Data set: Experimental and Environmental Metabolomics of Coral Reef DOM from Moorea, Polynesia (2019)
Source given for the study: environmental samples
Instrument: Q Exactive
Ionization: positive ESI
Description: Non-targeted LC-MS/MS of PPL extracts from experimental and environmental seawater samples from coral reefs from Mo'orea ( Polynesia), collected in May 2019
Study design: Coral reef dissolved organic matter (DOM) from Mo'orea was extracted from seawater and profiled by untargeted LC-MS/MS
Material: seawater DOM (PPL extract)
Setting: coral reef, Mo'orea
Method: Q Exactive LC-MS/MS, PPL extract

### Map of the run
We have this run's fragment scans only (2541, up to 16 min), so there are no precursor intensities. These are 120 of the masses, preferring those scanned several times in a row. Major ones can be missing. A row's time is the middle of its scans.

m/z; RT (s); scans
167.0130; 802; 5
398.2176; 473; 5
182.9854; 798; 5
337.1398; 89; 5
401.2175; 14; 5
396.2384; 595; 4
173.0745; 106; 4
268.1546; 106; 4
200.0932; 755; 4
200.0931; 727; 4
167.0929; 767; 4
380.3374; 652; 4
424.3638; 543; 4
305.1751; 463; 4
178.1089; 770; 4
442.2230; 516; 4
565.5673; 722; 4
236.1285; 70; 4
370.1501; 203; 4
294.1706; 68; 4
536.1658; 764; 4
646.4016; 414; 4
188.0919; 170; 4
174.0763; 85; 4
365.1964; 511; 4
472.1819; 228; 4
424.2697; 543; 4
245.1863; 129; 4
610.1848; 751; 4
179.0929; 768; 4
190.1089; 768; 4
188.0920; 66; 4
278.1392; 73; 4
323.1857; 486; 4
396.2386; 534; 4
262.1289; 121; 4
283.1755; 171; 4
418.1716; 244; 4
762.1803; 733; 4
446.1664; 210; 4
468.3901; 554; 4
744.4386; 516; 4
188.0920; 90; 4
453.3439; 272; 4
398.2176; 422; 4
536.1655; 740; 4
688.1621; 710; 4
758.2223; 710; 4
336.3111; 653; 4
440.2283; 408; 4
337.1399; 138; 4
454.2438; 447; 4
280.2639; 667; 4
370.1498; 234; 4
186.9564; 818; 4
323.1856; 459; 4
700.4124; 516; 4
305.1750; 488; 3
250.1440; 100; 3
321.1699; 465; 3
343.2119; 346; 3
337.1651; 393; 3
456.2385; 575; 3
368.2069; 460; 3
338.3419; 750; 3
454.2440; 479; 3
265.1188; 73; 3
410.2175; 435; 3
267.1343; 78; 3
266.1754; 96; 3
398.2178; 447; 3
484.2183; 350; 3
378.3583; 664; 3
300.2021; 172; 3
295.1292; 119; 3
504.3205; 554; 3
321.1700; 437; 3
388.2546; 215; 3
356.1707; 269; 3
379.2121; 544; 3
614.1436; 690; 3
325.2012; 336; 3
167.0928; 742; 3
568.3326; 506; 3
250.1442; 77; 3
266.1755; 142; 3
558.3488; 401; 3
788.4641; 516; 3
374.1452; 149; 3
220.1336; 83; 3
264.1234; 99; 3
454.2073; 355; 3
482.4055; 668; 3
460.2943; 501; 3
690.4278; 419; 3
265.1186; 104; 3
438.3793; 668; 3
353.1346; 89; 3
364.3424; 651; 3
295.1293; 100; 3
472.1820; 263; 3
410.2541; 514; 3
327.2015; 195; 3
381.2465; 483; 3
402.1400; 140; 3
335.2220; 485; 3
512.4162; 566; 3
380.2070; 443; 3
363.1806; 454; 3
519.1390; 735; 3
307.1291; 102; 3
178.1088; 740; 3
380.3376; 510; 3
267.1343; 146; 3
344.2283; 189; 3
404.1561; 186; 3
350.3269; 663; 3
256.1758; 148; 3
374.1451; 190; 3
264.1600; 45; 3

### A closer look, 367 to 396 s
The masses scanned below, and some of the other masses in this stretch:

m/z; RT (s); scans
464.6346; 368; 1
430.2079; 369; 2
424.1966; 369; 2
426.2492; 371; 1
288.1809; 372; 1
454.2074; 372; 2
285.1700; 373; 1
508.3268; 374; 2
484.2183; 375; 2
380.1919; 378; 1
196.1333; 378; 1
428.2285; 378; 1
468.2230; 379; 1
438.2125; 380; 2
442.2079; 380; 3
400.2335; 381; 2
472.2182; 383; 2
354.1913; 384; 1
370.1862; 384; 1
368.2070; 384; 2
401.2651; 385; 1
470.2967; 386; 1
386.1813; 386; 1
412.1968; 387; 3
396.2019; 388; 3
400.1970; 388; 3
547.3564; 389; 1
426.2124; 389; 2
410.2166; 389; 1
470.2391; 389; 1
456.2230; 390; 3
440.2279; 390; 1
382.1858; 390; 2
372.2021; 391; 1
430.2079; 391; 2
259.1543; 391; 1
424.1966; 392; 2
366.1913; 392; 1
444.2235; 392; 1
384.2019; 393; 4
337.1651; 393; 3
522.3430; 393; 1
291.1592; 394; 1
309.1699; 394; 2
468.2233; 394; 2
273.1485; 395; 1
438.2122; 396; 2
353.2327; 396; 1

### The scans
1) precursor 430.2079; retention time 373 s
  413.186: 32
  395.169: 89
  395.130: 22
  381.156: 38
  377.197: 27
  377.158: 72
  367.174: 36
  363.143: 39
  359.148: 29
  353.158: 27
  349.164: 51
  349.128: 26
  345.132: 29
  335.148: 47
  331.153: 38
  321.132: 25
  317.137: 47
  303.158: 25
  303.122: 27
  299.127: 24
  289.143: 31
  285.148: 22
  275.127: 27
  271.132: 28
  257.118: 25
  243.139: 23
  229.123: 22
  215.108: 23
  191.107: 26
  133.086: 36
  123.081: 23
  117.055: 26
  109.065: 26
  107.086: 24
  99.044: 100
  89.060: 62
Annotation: Likely formula C20H28O9 ([M+NH4]+, ion C20H32NO9+).

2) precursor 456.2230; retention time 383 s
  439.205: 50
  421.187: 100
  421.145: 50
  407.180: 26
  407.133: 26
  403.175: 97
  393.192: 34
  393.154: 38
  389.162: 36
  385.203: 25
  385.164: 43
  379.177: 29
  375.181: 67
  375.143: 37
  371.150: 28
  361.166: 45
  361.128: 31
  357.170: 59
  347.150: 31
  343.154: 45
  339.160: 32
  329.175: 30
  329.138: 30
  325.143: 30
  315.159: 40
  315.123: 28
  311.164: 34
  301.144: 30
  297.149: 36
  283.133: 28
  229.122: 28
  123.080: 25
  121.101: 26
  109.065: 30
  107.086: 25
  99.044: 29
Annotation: Likely formula C22H30O9 ([M+NH4]+, ion C22H34NO9+).
Peak formulas, by exact mass: 421.187: C22H29O8+; 403.175: C22H27O7+; 393.192: C21H29O7+; 393.154: C20H25O8+; 385.164: C22H25O6+; 379.177: C20H27O7+; 375.181: C21H27O6+; 371.150: C21H23O6+; 361.166: C20H25O6+; 361.128: C19H21O7+; 357.170: C21H25O5+; 347.150: C19H23O6+; 343.154: C20H23O5+; 339.160: C21H23O4+; 329.175: C20H25O4+; 329.138: C19H21O5+; 325.143: C20H21O4+; 315.159: C19H23O4+; 311.164: C20H23O3+; 297.149: C19H21O3+; 229.122: C15H17O2+; 123.080: C8H11O+; 121.101: C9H13+; 109.065: C7H9O+; 107.086: C8H11+; 99.044: C5H7O2+

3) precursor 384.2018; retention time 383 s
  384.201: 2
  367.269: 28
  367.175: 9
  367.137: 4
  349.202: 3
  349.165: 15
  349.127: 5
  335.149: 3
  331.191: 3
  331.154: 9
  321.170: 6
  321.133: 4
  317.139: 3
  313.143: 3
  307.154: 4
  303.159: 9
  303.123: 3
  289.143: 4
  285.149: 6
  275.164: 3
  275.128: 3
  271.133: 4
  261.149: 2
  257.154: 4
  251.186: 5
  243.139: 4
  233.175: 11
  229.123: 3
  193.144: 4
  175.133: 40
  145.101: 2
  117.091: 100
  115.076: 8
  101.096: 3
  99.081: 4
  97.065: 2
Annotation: Likely formula C19H26O7 ([M+NH4]+, ion C19H30NO7+).
Peak formulas, by exact mass: 384.201: precursor; 367.175: C19H27O7+; 349.165: C19H25O6+; 331.154: C19H23O5+; 321.170: C18H25O5+; 307.154: C17H23O5+; 303.159: C18H23O4+; 289.143: C17H21O4+; 285.149: C18H21O3+; 233.175: C12H25O4+; 175.133: C9H19O3+; 117.091: C6H13O2+; 115.076: C6H11O2+; 99.081: C6H11O+

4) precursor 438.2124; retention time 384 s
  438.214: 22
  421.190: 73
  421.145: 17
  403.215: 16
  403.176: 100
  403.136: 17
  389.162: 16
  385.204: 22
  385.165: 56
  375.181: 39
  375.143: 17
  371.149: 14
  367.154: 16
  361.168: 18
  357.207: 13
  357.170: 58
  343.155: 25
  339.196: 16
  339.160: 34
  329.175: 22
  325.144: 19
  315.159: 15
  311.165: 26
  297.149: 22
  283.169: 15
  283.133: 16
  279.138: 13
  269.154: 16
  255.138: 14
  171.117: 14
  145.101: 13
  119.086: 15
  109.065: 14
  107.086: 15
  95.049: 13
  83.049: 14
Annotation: Likely formula C22H28O8 ([M+NH4]+, ion C22H32NO8+).
Peak formulas, by exact mass: 438.214: precursor; 403.176: C22H27O7+; 385.165: C22H25O6+; 375.181: C21H27O6+; 375.143: C20H23O7+; 371.149: C21H23O6+; 367.154: C22H23O5+; 357.170: C21H25O5+; 343.155: C20H23O5+; 339.160: C21H23O4+; 329.175: C20H25O4+; 325.144: C20H21O4+; 315.159: C19H23O4+; 311.165: C20H23O3+; 297.149: C19H21O3+; 283.169: C19H23O2+; 279.138: C19H19O2+; 269.154: C18H21O2+; 255.138: C17H19O2+; 171.117: C13H15+; 145.101: C11H13+; 119.086: C9H11+; 109.065: C7H9O+; 107.086: C8H11+; 95.049: C6H7O+; 83.049: C5H7O+

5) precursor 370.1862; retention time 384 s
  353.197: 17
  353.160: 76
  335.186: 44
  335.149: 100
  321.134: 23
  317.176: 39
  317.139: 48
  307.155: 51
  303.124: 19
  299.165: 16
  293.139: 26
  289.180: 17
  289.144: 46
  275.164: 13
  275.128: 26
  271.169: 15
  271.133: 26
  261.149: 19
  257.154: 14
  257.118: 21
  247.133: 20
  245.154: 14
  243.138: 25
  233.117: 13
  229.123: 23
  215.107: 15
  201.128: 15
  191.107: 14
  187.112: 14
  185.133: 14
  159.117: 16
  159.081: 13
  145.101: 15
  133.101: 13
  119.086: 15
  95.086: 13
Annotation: Likely formula C18H24O7 ([M+NH4]+, ion C18H28NO7+).
Peak formulas, by exact mass: 353.160: C18H25O7+; 335.149: C18H23O6+; 321.134: C17H21O6+; 317.139: C18H21O5+; 307.155: C17H23O5+; 303.124: C17H19O5+; 293.139: C16H21O5+; 289.144: C17H21O4+; 275.164: C17H23O3+; 275.128: C16H19O4+; 271.133: C17H19O3+; 261.149: C16H21O3+; 257.154: C17H21O2+; 257.118: C16H17O3+; 247.133: C15H19O3+; 245.154: C16H21O2+; 243.138: C16H19O2+; 233.117: C14H17O3+; 229.123: C15H17O2+; 201.128: C14H17O+; 191.107: C12H15O2+; 187.112: C13H15O+; 185.133: C14H17+; 159.117: C12H15+; 159.081: C11H11O+; 145.101: C11H13+; 133.101: C10H13+; 119.086: C9H11+; 95.086: C7H11+

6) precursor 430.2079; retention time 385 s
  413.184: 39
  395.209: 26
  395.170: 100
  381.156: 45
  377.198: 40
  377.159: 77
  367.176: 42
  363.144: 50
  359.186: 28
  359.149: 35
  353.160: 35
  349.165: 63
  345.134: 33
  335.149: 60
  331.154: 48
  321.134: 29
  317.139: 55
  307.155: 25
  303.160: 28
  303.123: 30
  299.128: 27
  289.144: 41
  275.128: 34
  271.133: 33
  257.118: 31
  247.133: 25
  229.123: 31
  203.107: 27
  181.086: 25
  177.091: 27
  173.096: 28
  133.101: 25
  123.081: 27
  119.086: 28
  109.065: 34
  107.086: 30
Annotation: Likely formula C20H28O9 ([M+NH4]+, ion C20H32NO9+).
Peak formulas, by exact mass: 395.170: C20H27O8+; 381.156: C19H25O8+; 377.159: C20H25O7+; 367.176: C19H27O7+; 363.144: C19H23O7+; 359.149: C20H23O6+; 353.160: C18H25O7+; 349.165: C19H25O6+; 345.134: C19H21O6+; 335.149: C18H23O6+; 331.154: C19H23O5+; 321.134: C17H21O6+; 317.139: C18H21O5+; 307.155: C17H23O5+; 303.160: C18H23O4+; 303.123: C17H19O5+; 299.128: C18H19O4+; 289.144: C17H21O4+; 271.133: C17H19O3+; 247.133: C15H19O3+; 229.123: C15H17O2+; 203.107: C13H15O2+; 181.086: C10H13O3+; 177.091: C11H13O2+; 173.096: C12H13O+; 133.101: C10H13+; 123.081: C8H11O+; 119.086: C9H11+; 109.065: C7H9O+; 107.086: C8H11+

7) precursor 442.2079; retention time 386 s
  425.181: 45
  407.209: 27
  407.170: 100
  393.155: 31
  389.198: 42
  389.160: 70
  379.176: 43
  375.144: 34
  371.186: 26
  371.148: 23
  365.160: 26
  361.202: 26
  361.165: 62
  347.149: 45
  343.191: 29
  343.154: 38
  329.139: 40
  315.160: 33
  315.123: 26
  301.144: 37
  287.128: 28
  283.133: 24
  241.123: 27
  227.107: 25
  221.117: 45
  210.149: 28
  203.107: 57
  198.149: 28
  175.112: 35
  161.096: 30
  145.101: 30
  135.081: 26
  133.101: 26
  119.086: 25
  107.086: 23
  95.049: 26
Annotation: The ion is C21H32NO9+.
Peak formulas, by exact mass: 425.181: C21H29O9+; 407.170: C21H27O8+; 393.155: C20H25O8+; 389.160: C21H25O7+; 379.176: C20H27O7+; 375.144: C20H23O7+; 371.148: C21H23O6+; 365.160: C19H25O7+; 361.165: C20H25O6+; 347.149: C19H23O6+; 343.154: C20H23O5+; 329.139: C19H21O5+; 315.160: C19H23O4+; 315.123: C18H19O5+; 301.144: C18H21O4+; 283.133: C18H19O3+; 241.123: C16H17O2+; 227.107: C15H15O2+; 221.117: C13H17O3+; 210.149: C12H20NO2+; 203.107: C13H15O2+; 198.149: C11H20NO2+; 175.112: C12H15O+; 161.096: C11H13O+; 145.101: C11H13+; 135.081: C9H11O+; 133.101: C10H13+; 119.086: C9H11+; 107.086: C8H11+; 95.049: C6H7O+

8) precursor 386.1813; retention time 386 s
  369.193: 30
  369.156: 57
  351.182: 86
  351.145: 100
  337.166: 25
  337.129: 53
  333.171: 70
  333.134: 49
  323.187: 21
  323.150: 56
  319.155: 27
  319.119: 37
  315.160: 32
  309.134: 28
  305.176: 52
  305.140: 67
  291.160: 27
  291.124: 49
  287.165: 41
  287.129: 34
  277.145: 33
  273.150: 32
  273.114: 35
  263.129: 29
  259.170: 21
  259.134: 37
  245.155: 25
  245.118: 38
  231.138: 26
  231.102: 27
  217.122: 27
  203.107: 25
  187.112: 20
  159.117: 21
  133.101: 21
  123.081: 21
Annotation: Likely formula C18H24O8 ([M+NH4]+, ion C18H28NO8+).
Peak formulas, by exact mass: 369.156: C18H25O8+; 351.145: C18H23O7+; 337.129: C17H21O7+; 333.134: C18H21O6+; 323.150: C17H23O6+; 319.119: C17H19O6+; 309.134: C16H21O6+; 305.140: C17H21O5+; 291.160: C17H23O4+; 273.150: C17H21O3+; 263.129: C15H19O4+; 259.170: C17H23O2+; 259.134: C16H19O3+; 245.155: C16H21O2+; 245.118: C15H17O3+; 231.138: C15H19O2+; 217.122: C14H17O2+; 203.107: C13H15O2+; 187.112: C13H15O+; 159.117: C12H15+; 133.101: C10H13+; 123.081: C8H11O+

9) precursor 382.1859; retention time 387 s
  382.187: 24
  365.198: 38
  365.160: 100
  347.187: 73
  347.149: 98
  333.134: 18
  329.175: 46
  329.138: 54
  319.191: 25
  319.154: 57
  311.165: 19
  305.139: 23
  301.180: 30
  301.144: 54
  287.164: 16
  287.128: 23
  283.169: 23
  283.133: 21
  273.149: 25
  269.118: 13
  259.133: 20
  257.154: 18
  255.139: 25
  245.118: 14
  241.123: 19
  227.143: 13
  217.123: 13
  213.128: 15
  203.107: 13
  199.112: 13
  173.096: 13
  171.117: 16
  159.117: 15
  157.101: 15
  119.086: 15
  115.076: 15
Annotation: Likely formula C19H24O7 ([M+NH4]+, ion C19H28NO7+).
Peak formulas, by exact mass: 382.187: precursor; 365.160: C19H25O7+; 347.149: C19H23O6+; 333.134: C18H21O6+; 329.138: C19H21O5+; 319.154: C18H23O5+; 305.139: C17H21O5+; 301.144: C18H21O4+; 287.164: C18H23O3+; 287.128: C17H19O4+; 283.133: C18H19O3+; 273.149: C17H21O3+; 269.118: C17H17O3+; 259.133: C16H19O3+; 257.154: C17H21O2+; 255.139: C17H19O2+; 245.118: C15H17O3+; 241.123: C16H17O2+; 227.143: C16H19O+; 217.123: C14H17O2+; 213.128: C15H17O+; 203.107: C13H15O2+; 199.112: C14H15O+; 173.096: C12H13O+; 171.117: C13H15+; 159.117: C12H15+; 157.101: C12H13+; 119.086: C9H11+; 115.076: C6H11O2+

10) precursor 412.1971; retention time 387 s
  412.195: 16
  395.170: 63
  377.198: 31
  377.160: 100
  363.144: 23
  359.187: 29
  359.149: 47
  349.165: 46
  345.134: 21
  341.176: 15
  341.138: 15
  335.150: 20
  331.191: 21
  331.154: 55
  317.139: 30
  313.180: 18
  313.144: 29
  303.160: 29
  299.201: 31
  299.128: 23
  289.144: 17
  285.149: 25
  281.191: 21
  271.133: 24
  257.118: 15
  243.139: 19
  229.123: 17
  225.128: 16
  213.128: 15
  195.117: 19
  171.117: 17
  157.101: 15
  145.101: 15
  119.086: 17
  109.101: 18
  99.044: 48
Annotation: Likely formula C20H26O8 ([M+NH4]+, ion C20H30NO8+).
Peak formulas, by exact mass: 412.195: precursor; 395.170: C20H27O8+; 377.160: C20H25O7+; 363.144: C19H23O7+; 359.149: C20H23O6+; 349.165: C19H25O6+; 345.134: C19H21O6+; 341.138: C20H21O5+; 335.150: C18H23O6+; 331.154: C19H23O5+; 317.139: C18H21O5+; 313.144: C19H21O4+; 303.160: C18H23O4+; 299.128: C18H19O4+; 289.144: C17H21O4+; 285.149: C18H21O3+; 271.133: C17H19O3+; 243.139: C16H19O2+; 229.123: C15H17O2+; 225.128: C16H17O+; 213.128: C15H17O+; 195.117: C15H15+; 171.117: C13H15+; 157.101: C12H13+; 145.101: C11H13+; 119.086: C9H11+; 109.101: C8H13+; 99.044: C5H7O2+

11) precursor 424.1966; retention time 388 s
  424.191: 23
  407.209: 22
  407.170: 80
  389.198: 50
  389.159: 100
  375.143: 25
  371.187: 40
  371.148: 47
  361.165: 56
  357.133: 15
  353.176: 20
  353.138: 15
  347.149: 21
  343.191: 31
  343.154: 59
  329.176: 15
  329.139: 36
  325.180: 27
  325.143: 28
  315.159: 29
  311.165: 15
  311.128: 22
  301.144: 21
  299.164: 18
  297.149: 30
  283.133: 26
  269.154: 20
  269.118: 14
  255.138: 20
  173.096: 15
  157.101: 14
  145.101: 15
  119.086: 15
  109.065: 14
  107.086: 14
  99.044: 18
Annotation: Likely formula C21H26O8 ([M+NH4]+, ion C21H30NO8+).
Peak formulas, by exact mass: 407.170: C21H27O8+; 389.159: C21H25O7+; 375.143: C20H23O7+; 371.148: C21H23O6+; 361.165: C20H25O6+; 357.133: C20H21O6+; 353.138: C21H21O5+; 347.149: C19H23O6+; 343.154: C20H23O5+; 329.176: C20H25O4+; 329.139: C19H21O5+; 325.143: C20H21O4+; 315.159: C19H23O4+; 311.165: C20H23O3+; 311.128: C19H19O4+; 301.144: C18H21O4+; 299.164: C19H23O3+; 297.149: C19H21O3+; 283.133: C18H19O3+; 269.154: C18H21O2+; 255.138: C17H19O2+; 173.096: C12H13O+; 157.101: C12H13+; 145.101: C11H13+; 119.086: C9H11+; 109.065: C7H9O+; 107.086: C8H11+; 99.044: C5H7O2+

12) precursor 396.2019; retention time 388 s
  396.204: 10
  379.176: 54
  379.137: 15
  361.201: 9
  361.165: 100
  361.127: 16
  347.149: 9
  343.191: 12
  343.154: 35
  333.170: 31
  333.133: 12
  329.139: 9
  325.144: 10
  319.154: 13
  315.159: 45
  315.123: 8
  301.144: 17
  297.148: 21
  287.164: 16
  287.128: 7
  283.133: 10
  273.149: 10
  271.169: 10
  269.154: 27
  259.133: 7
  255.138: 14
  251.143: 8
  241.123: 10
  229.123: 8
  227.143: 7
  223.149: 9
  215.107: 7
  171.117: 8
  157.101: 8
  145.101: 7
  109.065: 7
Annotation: Likely formula C20H26O7 ([M+NH4]+, ion C20H30NO7+).
Peak formulas, by exact mass: 396.204: precursor; 379.176: C20H27O7+; 361.165: C20H25O6+; 347.149: C19H23O6+; 343.154: C20H23O5+; 333.170: C19H25O5+; 333.133: C18H21O6+; 329.139: C19H21O5+; 325.144: C20H21O4+; 319.154: C18H23O5+; 315.159: C19H23O4+; 315.123: C18H19O5+; 301.144: C18H21O4+; 297.148: C19H21O3+; 287.164: C18H23O3+; 287.128: C17H19O4+; 283.133: C18H19O3+; 273.149: C17H21O3+; 271.169: C18H23O2+; 269.154: C18H21O2+; 259.133: C16H19O3+; 255.138: C17H19O2+; 251.143: C18H19O+; 229.123: C15H17O2+; 227.143: C16H19O+; 223.149: C17H19+; 215.107: C14H15O2+; 171.117: C13H15+; 157.101: C12H13+; 145.101: C11H13+; 109.065: C7H9O+

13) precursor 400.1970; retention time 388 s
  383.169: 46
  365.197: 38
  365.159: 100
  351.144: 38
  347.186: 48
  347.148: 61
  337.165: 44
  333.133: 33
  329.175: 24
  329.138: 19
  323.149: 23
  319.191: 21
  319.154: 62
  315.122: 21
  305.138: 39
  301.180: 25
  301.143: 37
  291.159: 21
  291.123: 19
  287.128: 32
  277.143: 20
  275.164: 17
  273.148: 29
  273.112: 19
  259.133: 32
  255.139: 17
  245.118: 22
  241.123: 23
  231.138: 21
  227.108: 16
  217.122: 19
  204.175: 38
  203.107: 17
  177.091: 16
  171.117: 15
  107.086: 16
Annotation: The ion is C19H30NO8+.
Peak formulas, by exact mass: 383.169: C19H27O8+; 365.159: C19H25O7+; 351.144: C18H23O7+; 347.148: C19H23O6+; 337.165: C18H25O6+; 333.133: C18H21O6+; 329.138: C19H21O5+; 323.149: C17H23O6+; 319.154: C18H23O5+; 315.122: C18H19O5+; 305.138: C17H21O5+; 301.143: C18H21O4+; 291.159: C17H23O4+; 291.123: C16H19O5+; 287.128: C17H19O4+; 277.143: C16H21O4+; 275.164: C17H23O3+; 273.148: C17H21O3+; 273.112: C16H17O4+; 259.133: C16H19O3+; 255.139: C17H19O2+; 241.123: C16H17O2+; 231.138: C15H19O2+; 217.122: C14H17O2+; 204.175: C14H22N+; 203.107: C13H15O2+; 177.091: C11H13O2+; 171.117: C13H15+; 107.086: C8H11+

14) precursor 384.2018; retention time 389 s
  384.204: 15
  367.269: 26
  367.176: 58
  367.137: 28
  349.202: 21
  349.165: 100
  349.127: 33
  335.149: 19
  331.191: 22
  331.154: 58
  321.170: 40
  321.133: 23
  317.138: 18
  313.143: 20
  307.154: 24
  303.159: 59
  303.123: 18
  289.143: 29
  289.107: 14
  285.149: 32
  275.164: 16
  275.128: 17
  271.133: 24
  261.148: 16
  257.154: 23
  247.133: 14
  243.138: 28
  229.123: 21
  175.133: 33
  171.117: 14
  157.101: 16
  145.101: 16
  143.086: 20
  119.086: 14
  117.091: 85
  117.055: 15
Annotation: Likely formula C19H26O7 ([M+NH4]+, ion C19H30NO7+).
Peak formulas, by exact mass: 384.204: precursor; 367.176: C19H27O7+; 349.165: C19H25O6+; 335.149: C18H23O6+; 331.154: C19H23O5+; 321.170: C18H25O5+; 321.133: C17H21O6+; 317.138: C18H21O5+; 313.143: C19H21O4+; 307.154: C17H23O5+; 303.159: C18H23O4+; 303.123: C17H19O5+; 289.143: C17H21O4+; 289.107: C16H17O5+; 285.149: C18H21O3+; 275.164: C17H23O3+; 275.128: C16H19O4+; 271.133: C17H19O3+; 261.148: C16H21O3+; 257.154: C17H21O2+; 247.133: C15H19O3+; 243.138: C16H19O2+; 175.133: C9H19O3+; 171.117: C13H15+; 157.101: C12H13+; 145.101: C11H13+; 143.086: C11H11+; 119.086: C9H11+; 117.091: C6H13O2+; 117.055: C5H9O3+

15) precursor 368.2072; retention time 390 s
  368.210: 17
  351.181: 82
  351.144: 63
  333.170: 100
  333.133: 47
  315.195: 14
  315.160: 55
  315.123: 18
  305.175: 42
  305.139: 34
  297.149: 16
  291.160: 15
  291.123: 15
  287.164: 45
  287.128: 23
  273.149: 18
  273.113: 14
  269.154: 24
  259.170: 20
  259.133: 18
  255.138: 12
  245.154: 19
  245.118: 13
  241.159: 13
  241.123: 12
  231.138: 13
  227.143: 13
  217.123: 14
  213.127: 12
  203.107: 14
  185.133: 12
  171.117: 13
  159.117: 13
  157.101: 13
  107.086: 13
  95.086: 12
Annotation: Likely formula C19H26O6 ([M+NH4]+, ion C19H30NO6+).
Peak formulas, by exact mass: 368.210: precursor; 351.181: C19H27O6+; 333.170: C19H25O5+; 315.160: C19H23O4+; 305.175: C18H25O4+; 305.139: C17H21O5+; 297.149: C19H21O3+; 291.160: C17H23O4+; 291.123: C16H19O5+; 287.164: C18H23O3+; 287.128: C17H19O4+; 273.149: C17H21O3+; 273.113: C16H17O4+; 269.154: C18H21O2+; 259.170: C17H23O2+; 259.133: C16H19O3+; 255.138: C17H19O2+; 245.154: C16H21O2+; 241.159: C17H21O+; 241.123: C16H17O2+; 231.138: C15H19O2+; 227.143: C16H19O+; 217.123: C14H17O2+; 203.107: C13H15O2+; 185.133: C14H17+; 171.117: C13H15+; 159.117: C12H15+; 157.101: C12H13+; 107.086: C8H11+; 95.086: C7H11+

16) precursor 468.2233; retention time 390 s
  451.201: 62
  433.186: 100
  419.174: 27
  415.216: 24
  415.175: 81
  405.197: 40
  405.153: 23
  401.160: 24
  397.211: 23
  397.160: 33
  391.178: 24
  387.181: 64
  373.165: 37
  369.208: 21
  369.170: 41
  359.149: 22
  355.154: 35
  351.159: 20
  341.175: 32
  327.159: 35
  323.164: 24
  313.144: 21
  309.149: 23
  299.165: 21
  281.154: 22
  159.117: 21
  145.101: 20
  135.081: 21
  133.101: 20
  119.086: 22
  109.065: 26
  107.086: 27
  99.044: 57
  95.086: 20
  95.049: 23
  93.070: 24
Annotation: The ion is C23H34NO9+.
Peak formulas, by exact mass: 433.186: C23H29O8+; 415.175: C23H27O7+; 401.160: C22H25O7+; 397.211: C20H31NO7+•; 387.181: C22H27O6+; 373.165: C21H25O6+; 369.170: C22H25O5+; 359.149: C20H23O6+; 355.154: C21H23O5+; 351.159: C22H23O4+; 341.175: C21H25O4+; 327.159: C20H23O4+; 323.164: C21H23O3+; 309.149: C20H21O3+; 299.165: C19H23O3+; 159.117: C12H15+; 145.101: C11H13+; 135.081: C9H11O+; 133.101: C10H13+; 119.086: C9H11+; 109.065: C7H9O+; 107.086: C8H11+; 99.044: C5H7O2+; 95.086: C7H11+; 95.049: C6H7O+; 93.070: C7H9+

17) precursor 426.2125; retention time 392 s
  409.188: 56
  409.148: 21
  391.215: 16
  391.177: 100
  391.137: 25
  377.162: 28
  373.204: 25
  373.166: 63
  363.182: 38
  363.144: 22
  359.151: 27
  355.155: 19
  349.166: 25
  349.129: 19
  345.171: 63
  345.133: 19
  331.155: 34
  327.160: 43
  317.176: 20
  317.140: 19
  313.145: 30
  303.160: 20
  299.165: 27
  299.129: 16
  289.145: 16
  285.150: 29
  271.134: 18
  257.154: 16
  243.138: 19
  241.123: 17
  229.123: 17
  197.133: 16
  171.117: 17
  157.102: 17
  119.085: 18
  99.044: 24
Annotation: Likely formula C21H28O8 ([M+NH4]+, ion C21H32NO8+).
Peak formulas, by exact mass: 391.177: C21H27O7+; 373.166: C21H25O6+; 363.144: C19H23O7+; 355.155: C21H23O5+; 349.166: C19H25O6+; 349.129: C18H21O7+; 345.171: C20H25O5+; 345.133: C19H21O6+; 331.155: C19H23O5+; 327.160: C20H23O4+; 317.176: C19H25O4+; 317.140: C18H21O5+; 303.160: C18H23O4+; 299.165: C19H23O3+; 285.150: C18H21O3+; 257.154: C17H21O2+; 243.138: C16H19O2+; 229.123: C15H17O2+; 197.133: C15H17+; 171.117: C13H15+; 157.102: C12H13+; 119.085: C9H11+; 99.044: C5H7O2+

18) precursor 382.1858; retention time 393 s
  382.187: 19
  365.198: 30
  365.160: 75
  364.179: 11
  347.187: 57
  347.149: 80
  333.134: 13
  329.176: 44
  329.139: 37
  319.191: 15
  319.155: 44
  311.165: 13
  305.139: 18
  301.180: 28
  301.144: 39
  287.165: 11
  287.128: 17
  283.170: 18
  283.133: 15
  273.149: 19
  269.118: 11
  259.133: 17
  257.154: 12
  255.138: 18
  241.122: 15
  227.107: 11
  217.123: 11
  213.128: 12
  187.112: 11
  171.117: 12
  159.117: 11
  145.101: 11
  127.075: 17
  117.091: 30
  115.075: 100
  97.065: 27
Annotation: The ion is C19H28NO7+.
Peak formulas, by exact mass: 382.187: precursor; 365.160: C19H25O7+; 347.149: C19H23O6+; 333.134: C18H21O6+; 329.139: C19H21O5+; 319.155: C18H23O5+; 305.139: C17H21O5+; 301.144: C18H21O4+; 287.165: C18H23O3+; 287.128: C17H19O4+; 283.133: C18H19O3+; 273.149: C17H21O3+; 269.118: C17H17O3+; 259.133: C16H19O3+; 257.154: C17H21O2+; 255.138: C17H19O2+; 241.122: C16H17O2+; 217.123: C14H17O2+; 213.128: C15H17O+; 187.112: C13H15O+; 171.117: C13H15+; 159.117: C12H15+; 145.101: C11H13+; 127.075: C7H11O2+; 117.091: C6H13O2+; 115.075: C6H11O2+; 97.065: C6H9O+

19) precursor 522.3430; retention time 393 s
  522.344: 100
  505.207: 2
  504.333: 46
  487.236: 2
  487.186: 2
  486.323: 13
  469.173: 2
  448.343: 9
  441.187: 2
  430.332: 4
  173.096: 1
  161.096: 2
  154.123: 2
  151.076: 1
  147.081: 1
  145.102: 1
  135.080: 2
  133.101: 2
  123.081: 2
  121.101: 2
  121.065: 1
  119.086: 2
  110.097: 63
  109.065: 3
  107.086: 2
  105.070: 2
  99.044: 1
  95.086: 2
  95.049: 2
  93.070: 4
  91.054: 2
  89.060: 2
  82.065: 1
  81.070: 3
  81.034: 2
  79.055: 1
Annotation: The ion is C29H48NO7+.
Peak formulas, by exact mass: 522.344: precursor; 504.333: C29H46NO6+; 486.323: C29H44NO5+; 448.343: C27H46NO4+; 430.332: C27H44NO3+; 110.097: C7H12N+; 109.065: C7H9O+; 93.070: C7H9+; 81.070: C6H9+

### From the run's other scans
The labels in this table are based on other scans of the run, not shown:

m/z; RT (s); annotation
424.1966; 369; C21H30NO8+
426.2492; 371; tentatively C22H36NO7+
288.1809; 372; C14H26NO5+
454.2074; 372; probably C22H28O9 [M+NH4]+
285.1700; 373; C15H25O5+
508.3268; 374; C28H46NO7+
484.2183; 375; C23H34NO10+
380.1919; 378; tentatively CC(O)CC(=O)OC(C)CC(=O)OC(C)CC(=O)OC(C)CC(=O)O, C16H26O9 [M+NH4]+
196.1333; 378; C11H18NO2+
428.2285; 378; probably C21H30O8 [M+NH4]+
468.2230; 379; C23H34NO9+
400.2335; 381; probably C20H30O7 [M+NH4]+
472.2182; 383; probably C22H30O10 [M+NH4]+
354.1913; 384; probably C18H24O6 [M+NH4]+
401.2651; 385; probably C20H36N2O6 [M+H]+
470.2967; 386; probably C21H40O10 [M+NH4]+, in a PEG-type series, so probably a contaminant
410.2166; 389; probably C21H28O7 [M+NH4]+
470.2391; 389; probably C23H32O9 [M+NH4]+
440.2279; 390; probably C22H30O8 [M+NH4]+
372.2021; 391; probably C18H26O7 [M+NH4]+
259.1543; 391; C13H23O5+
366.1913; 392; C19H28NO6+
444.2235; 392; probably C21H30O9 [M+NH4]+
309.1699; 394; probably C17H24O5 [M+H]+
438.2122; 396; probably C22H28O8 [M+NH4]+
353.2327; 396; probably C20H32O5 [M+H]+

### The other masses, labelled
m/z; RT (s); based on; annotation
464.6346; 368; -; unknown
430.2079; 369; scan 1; probably C20H28O9 [M+NH4]+
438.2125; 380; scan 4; probably C22H28O8 [M+NH4]+
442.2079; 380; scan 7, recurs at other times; C21H32NO9+ (perhaps background, or a peak's tail)
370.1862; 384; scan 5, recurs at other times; probably C18H24O7 [M+NH4]+ (perhaps background, or a peak's tail)
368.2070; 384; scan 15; probably C19H26O6 [M+NH4]+
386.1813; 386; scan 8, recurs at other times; probably C18H24O8 [M+NH4]+ (perhaps background, or a peak's tail)
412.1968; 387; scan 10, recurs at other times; probably C20H26O8 [M+NH4]+ (perhaps background, or a peak's tail)
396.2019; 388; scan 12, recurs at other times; probably C20H26O7 [M+NH4]+ (perhaps background, or a peak's tail)
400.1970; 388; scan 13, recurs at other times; C19H30NO8+ (perhaps background, or a peak's tail)
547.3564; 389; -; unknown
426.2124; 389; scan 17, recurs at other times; probably C21H28O8 [M+NH4]+ (perhaps background, or a peak's tail)
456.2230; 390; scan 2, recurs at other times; probably C22H30O9 [M+NH4]+ (perhaps background, or a peak's tail)
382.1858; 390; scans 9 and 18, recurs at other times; probably C19H24O7 [M+NH4]+ (perhaps background, or a peak's tail)
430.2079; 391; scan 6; probably C20H28O9 [M+NH4]+
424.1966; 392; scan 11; probably C21H26O8 [M+NH4]+
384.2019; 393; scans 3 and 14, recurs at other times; probably C19H26O7 [M+NH4]+ (perhaps background, or a peak's tail)
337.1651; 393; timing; probably [M+H-H2O]+ of the molecule that gives 372.2021 (C18H26O7)
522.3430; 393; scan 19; C29H48NO7+
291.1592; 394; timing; probably [M+H-H2O]+ of the molecule that gives 309.1699 (C17H24O5)
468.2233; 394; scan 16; C23H34NO9+
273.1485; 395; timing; probably [M+H-2H2O]+ of the molecule that gives 309.1699 (C17H24O5)

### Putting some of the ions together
- At 391 s, 2 masses probably come from one molecule, C18H26O7: 372.2021 [M+NH4]+ and 337.1651 [M+H-H2O]+.
- At 394 s, 3 masses probably come from one molecule, C17H24O5: 309.1699 [M+H]+, 291.1592 [M+H-H2O]+ and 273.1485 [M+H-2H2O]+.